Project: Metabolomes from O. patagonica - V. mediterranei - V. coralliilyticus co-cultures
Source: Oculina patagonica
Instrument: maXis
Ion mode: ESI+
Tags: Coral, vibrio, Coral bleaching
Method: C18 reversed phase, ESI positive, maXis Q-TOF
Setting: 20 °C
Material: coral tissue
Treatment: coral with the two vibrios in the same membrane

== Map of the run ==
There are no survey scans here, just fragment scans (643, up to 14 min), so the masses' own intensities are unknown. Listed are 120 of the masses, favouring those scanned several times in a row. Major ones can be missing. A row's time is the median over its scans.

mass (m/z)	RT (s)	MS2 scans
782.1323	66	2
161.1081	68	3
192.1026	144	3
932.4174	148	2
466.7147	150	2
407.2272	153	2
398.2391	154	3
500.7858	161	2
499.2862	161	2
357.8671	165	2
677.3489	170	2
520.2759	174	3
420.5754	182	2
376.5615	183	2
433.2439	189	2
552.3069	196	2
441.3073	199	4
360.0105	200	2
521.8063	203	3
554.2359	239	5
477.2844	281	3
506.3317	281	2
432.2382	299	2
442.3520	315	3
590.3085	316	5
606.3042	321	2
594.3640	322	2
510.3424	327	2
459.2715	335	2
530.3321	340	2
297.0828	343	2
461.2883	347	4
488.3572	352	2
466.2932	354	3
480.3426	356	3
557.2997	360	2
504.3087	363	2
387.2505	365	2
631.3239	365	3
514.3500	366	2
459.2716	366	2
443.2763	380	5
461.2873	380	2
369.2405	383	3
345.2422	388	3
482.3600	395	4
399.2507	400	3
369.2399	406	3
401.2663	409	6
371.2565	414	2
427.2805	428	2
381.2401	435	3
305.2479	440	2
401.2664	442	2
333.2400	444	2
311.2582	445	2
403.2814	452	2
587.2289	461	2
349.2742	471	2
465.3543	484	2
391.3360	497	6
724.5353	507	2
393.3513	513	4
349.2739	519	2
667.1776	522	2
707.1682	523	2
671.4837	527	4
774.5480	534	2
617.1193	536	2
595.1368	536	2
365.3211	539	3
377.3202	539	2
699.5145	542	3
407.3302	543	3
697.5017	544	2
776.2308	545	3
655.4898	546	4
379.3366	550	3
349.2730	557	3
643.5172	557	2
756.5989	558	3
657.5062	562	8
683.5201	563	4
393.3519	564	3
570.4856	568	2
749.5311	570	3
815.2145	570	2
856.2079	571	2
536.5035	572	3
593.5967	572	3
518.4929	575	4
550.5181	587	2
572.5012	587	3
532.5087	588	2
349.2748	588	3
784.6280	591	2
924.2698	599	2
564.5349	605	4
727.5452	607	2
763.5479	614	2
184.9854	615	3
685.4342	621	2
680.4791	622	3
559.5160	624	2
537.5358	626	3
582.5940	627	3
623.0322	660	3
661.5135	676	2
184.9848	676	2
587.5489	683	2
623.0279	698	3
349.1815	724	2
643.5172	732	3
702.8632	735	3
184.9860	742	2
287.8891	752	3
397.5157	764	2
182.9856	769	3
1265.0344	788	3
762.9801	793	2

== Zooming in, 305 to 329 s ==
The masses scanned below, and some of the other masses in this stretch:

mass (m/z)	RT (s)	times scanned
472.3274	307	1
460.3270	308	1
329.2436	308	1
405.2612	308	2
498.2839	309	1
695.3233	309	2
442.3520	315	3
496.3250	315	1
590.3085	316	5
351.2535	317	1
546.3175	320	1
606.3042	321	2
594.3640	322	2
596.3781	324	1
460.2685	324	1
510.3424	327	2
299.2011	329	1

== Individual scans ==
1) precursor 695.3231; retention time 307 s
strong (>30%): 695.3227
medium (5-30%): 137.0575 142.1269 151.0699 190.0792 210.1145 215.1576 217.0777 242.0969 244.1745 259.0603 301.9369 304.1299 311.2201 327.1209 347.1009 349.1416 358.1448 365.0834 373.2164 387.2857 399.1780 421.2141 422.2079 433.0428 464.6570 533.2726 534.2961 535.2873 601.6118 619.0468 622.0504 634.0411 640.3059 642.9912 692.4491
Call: Best ion formula, uncertain: C33H52NaO14+. A better scan would help confirm this.

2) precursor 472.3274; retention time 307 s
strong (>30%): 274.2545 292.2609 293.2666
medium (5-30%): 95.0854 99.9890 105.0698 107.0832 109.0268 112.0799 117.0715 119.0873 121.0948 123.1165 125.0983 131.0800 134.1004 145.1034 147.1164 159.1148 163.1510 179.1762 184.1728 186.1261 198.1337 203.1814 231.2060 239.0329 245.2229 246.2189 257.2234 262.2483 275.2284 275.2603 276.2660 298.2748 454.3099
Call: Best ion formula, uncertain: C25H46NO7+.

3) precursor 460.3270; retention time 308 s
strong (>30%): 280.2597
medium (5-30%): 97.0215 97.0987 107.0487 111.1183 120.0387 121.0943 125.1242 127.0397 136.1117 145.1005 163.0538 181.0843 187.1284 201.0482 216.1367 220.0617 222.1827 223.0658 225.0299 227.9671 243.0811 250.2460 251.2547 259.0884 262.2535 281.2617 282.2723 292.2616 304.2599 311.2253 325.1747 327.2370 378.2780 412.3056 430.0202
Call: Best ion formula, uncertain: C24H46NO7+.

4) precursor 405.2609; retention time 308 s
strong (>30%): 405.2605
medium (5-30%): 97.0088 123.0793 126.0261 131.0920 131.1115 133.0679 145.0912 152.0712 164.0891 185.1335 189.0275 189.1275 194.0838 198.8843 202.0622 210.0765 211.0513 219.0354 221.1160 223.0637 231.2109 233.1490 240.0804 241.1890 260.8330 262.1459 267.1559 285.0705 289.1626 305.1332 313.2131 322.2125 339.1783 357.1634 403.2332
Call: Best ion formula, uncertain: C22H38NaO5+. This ion alone may not settle the call.

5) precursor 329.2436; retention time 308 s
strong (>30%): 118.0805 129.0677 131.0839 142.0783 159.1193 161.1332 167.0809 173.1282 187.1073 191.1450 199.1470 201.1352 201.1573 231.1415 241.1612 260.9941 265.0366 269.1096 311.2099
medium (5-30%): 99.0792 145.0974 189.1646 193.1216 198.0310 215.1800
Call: Best ion formula, uncertain: C20H34NaO2+. The call may need more than this one scan. Some main peaks are unassigned, so the spectrum may be mixed.

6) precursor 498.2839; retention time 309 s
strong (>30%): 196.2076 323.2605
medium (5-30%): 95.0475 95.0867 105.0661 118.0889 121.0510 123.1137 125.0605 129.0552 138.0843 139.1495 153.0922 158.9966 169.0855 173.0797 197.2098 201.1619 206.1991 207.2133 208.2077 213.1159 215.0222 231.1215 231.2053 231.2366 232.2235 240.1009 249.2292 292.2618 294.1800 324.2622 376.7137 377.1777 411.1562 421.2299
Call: Fragments with one fitting formula: 139.1495 C10H19+, 95.0867 C7H11+. Formula: undetermined. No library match.

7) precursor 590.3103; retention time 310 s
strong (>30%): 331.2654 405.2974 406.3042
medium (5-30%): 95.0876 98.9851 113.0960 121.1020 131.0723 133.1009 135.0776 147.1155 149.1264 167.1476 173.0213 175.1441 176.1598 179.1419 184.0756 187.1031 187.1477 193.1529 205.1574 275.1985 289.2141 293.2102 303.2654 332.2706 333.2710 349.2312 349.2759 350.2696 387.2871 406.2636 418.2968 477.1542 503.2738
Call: C28H49NO10P+; most likely C28H48NO10P as [M+H]+. No structure assigned. A better scan would help confirm this. Estimated probability 0.84.
Peak assignments:
m/z 418.2968 C25H40NO4+
m/z 405.2974 C25H41O4+
m/z 387.2871 C25H39O3+
m/z 350.2696 C21H36NO3+
m/z 349.2759 C22H37O3+
m/z 331.2654 C22H35O2+
m/z 293.2102 C18H29O3+
m/z 289.2141 C19H29O2+
m/z 275.1985 C18H27O2+
m/z 205.1574 C14H21O+
m/z 187.1477 C14H19+
m/z 184.0756 C12H10NO+
m/z 179.1419 C12H19O+
m/z 173.0213 C3H10O6P+
m/z 133.1009 C10H13+
m/z 121.1020 C9H13+
m/z 113.0960 C7H13O+
m/z 98.9851 H4O4P+
Candidates for C28H48NO10P [M+H]+, with the chance of each:
CCCCCc1oc(C=CCCCCCCCCC(=O)OCC(O)COP(=O)(O)OCC(N)C(=O)O)c(C)c1C (in silico) 13%
other 87%

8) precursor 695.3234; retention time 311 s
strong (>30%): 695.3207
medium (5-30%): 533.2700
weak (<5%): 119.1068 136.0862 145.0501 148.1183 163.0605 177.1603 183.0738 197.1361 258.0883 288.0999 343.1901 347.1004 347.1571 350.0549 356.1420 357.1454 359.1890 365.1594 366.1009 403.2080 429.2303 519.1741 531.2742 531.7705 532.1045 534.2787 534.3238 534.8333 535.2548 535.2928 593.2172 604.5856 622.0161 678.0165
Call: Best ion formula, uncertain: C33H52NaO14+. Estimated probability 0.80.
Peak assignments:
m/z 695.3207 precursor
m/z 593.2172 C27H38NaO13+
m/z 533.2700 C27H42NaO9+
m/z 519.1741 C22H31O14+
m/z 403.2080 C21H32NaO6+
m/z 359.1890 C14H31O10+
m/z 347.1571 C12H27O11+
m/z 347.1004 C14H19O10+
m/z 163.0605 C6H11O5+
m/z 145.0501 C6H9O4+
m/z 119.1068 C6H15O2+

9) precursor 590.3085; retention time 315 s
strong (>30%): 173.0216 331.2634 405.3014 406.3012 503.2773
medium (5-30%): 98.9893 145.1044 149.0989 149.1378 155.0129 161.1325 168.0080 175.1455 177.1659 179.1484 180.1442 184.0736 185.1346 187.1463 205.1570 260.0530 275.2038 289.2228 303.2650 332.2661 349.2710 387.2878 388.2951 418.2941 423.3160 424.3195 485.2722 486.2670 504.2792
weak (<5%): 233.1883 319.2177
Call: C28H49NO10P+; most likely C28H48NO10P as [M+H]+. No structure assigned. Estimated probability 0.87. Likely class: Glycerophospholipids.
Peak assignments:
m/z 503.2773 C25H44O8P+ loss of C3H5NO2
m/z 418.2941 C25H40NO4+
m/z 405.3014 C25H41O4+
m/z 388.2951 C21H43NO3P+
m/z 387.2878 C25H39O3+
m/z 331.2634 C22H35O2+
m/z 260.0530 C6H15NO8P+
m/z 233.1883 C16H25O+
m/z 184.0736 C5H15NO4P+
m/z 173.0216 C3H10O6P+
m/z 161.1325 C12H17+
Candidates for C28H48NO10P [M+H]+, with the chance of each:
CCCCCc1oc(C=CCCCCCCCCC(=O)OCC(O)COP(=O)(O)OCC(N)C(=O)O)c(C)c1C (in silico) 17%
other 83%

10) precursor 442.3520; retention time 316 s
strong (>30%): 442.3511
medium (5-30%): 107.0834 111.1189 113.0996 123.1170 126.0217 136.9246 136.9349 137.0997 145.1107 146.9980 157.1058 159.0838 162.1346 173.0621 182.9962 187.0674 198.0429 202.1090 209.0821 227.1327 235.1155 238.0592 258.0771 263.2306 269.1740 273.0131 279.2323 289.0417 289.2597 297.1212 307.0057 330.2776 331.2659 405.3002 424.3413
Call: Best ion formula, uncertain: C25H48NO5+.

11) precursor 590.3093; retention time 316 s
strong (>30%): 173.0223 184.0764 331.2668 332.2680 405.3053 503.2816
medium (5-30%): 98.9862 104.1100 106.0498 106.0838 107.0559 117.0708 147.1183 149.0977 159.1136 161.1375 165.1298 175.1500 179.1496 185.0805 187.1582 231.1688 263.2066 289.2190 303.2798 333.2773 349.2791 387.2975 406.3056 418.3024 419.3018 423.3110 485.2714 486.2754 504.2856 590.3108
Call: C28H49NO10P+; most likely C28H48NO10P as [M+H]+. No structure assigned. Estimated probability 0.87. Likely class: Glycerophospholipids.
Peak assignments:
m/z 590.3108 precursor
m/z 423.3110 C25H43O5+
m/z 419.3018 C22H43O7+
m/z 406.3056 C21H45NO4P+
m/z 333.2773 C22H37O2+
m/z 184.0764 C12H10NO+
m/z 147.1183 C11H15+
m/z 117.0708 C9H9+
m/z 106.0498 C3H8NO3+
Candidates for C28H48NO10P [M+H]+, with the chance of each:
CCCCCc1oc(C=CCCCCCCCCC(=O)OCC(O)COP(=O)(O)OCC(N)C(=O)O)c(C)c1C (in silico) 17%
other 83%

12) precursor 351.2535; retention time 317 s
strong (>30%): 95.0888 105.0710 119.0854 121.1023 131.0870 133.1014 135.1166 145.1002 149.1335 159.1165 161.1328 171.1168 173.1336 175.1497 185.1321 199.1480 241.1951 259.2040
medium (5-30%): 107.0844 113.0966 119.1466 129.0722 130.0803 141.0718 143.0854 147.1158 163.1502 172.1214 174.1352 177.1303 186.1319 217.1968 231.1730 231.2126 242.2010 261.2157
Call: A weak lead: MG 18:4, C21H34O4, [M+H]+. Estimated probability 0.69.
Peak assignments:
m/z 259.2040 C18H27O+ loss of C3H8O3
m/z 241.1951 C18H25+
m/z 231.2126 C17H27+
m/z 231.1730 C16H23O+
m/z 217.1968 C16H25+
m/z 185.1321 C14H17+
m/z 175.1497 C13H19+
m/z 173.1336 C13H17+
m/z 171.1168 C13H15+
m/z 161.1328 C12H17+
m/z 159.1165 C12H15+
m/z 149.1335 C11H17+
m/z 147.1158 C11H15+
m/z 145.1002 C11H13+
m/z 143.0854 C11H11+
m/z 135.1166 C10H15+
m/z 133.1014 C10H13+
m/z 131.0870 C10H11+
m/z 121.1023 C9H13+
m/z 119.0854 C9H11+
m/z 113.0966 C7H13O+
m/z 107.0844 C8H11+
m/z 105.0710 C8H9+

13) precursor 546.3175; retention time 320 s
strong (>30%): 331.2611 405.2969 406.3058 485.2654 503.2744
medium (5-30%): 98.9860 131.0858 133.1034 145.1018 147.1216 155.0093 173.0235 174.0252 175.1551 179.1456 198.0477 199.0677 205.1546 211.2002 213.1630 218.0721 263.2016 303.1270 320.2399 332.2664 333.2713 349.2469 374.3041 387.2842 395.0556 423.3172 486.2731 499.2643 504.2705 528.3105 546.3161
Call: Best ion formula, uncertain: C27H49NO8P+. Estimated probability 0.57. Likely class: Glycerophospholipids.
Peak assignments:
m/z 546.3161 precursor
m/z 528.3105 C27H47NO7P+ loss of H2O
m/z 504.2705 C24H43NO8P+ loss of C3H6
m/z 503.2744 C25H44O8P+ loss of C2H5N
m/z 485.2654 C25H42O7P+ loss of C2H7NO
m/z 406.3058 C21H45NO4P+
m/z 405.2969 C25H41O4+
m/z 374.3041 C24H40NO2+
m/z 331.2611 C22H35O2+
m/z 263.2016 C17H27O2+
m/z 213.1630 C16H21+
m/z 155.0093 C3H8O5P+
m/z 145.1018 C11H13+
m/z 131.0858 C10H11+

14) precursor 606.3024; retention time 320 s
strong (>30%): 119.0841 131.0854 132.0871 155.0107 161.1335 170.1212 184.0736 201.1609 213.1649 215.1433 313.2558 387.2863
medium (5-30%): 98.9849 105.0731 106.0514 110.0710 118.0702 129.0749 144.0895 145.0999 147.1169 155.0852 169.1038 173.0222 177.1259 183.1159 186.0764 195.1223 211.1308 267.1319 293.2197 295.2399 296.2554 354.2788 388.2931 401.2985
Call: Fragments with one fitting formula: 161.1335 C12H17+, 147.1169 C11H15+, 131.0854 C10H11+. Formula: undetermined. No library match.

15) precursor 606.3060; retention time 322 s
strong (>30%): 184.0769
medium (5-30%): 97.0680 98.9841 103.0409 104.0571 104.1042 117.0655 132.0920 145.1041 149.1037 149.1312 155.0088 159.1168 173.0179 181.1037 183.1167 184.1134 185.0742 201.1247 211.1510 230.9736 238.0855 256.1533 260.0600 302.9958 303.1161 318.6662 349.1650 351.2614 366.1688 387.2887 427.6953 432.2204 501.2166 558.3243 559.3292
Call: Fragments with one fitting formula: 159.1168 C12H15+, 117.0655 C4H9N2O2+. Formula: undetermined. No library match.

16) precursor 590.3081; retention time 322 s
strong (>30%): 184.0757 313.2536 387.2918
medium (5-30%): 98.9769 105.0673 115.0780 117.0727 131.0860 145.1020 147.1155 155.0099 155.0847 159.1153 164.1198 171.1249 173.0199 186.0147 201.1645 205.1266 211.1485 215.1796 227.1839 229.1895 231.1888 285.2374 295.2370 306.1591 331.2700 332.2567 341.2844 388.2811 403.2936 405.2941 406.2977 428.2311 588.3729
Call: C28H49NO10P+; most likely C28H48NO10P as [M+H]+. No structure assigned. A better scan would help confirm this. Estimated probability 0.84.
Peak assignments:
m/z 406.2977 C24H40NO4+
m/z 387.2918 C25H39O3+
m/z 341.2844 C24H37O+
m/z 332.2567 C21H34NO2+
m/z 313.2536 C22H33O+
m/z 215.1796 C16H23+
m/z 211.1485 C16H19+
m/z 201.1645 C15H21+
m/z 184.0757 C12H10NO+
m/z 173.0199 C3H10O6P+
m/z 155.0099 C3H8O5P+
m/z 145.1020 C11H13+
m/z 131.0860 C10H11+
Candidates for C28H48NO10P [M+H]+, with the chance of each:
CCCCCc1oc(C=CCCCCCCCCC(=O)OCC(O)COP(=O)(O)OCC(N)C(=O)O)c(C)c1C (in silico) 13%
other 87%

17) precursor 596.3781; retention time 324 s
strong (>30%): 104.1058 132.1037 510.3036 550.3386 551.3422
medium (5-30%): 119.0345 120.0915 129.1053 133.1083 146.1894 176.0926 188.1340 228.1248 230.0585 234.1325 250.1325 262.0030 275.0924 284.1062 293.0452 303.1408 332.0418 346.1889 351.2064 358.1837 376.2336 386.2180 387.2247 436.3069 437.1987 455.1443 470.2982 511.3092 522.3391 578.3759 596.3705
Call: Losses from the precursor: C2H6O to 550.3386. Fragments with one fitting formula: 104.1058 C5H14NO+. Formula: undetermined. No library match.

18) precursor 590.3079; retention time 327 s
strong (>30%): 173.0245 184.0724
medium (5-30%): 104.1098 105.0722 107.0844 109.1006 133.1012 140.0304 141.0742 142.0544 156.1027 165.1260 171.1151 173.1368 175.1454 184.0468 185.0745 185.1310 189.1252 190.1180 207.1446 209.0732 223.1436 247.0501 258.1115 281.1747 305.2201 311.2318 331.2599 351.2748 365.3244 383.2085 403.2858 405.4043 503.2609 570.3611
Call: C28H49NO10P+; most likely C28H48NO10P as [M+H]+. No structure assigned. A better scan would help confirm this. Estimated probability 0.83.
Peak assignments:
m/z 403.2858 C25H39O4+
m/z 383.2085 C20H31O7+
m/z 351.2748 C18H39O6+
m/z 281.1747 C16H25O4+
m/z 247.0501 C13H12O3P+
m/z 184.0724 C5H15NO4P+
m/z 184.0468 C4H10NO7+
m/z 156.1027 C8H14NO2+
m/z 133.1012 C10H13+
m/z 109.1006 C8H13+
m/z 107.0844 C8H11+
Candidates for C28H48NO10P [M+H]+, with the chance of each:
CCCCCc1oc(C=CCCCCCCCCC(=O)OCC(O)COP(=O)(O)OCC(N)C(=O)O)c(C)c1C (in silico) 13%
other 87%

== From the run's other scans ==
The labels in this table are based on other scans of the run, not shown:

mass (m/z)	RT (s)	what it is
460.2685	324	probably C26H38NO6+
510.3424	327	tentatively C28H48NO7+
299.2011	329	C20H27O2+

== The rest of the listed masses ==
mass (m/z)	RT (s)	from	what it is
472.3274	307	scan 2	tentatively C25H46NO7+
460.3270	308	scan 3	tentatively C24H46NO7+
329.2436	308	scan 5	tentatively C20H34NaO2+ (the spectrum may be mixed)
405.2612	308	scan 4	tentatively C22H38NaO5+
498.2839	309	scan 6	unassigned
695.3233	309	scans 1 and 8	tentatively C33H52NaO14+
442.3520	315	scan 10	tentatively C25H48NO5+
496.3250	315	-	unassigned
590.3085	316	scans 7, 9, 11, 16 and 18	probably C28H48NO10P [M+H]+
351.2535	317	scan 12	tentatively MG 18:4, C21H34O4 [M+H]+
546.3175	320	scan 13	tentatively C27H49NO8P+
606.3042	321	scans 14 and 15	unassigned
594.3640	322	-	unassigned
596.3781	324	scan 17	unassigned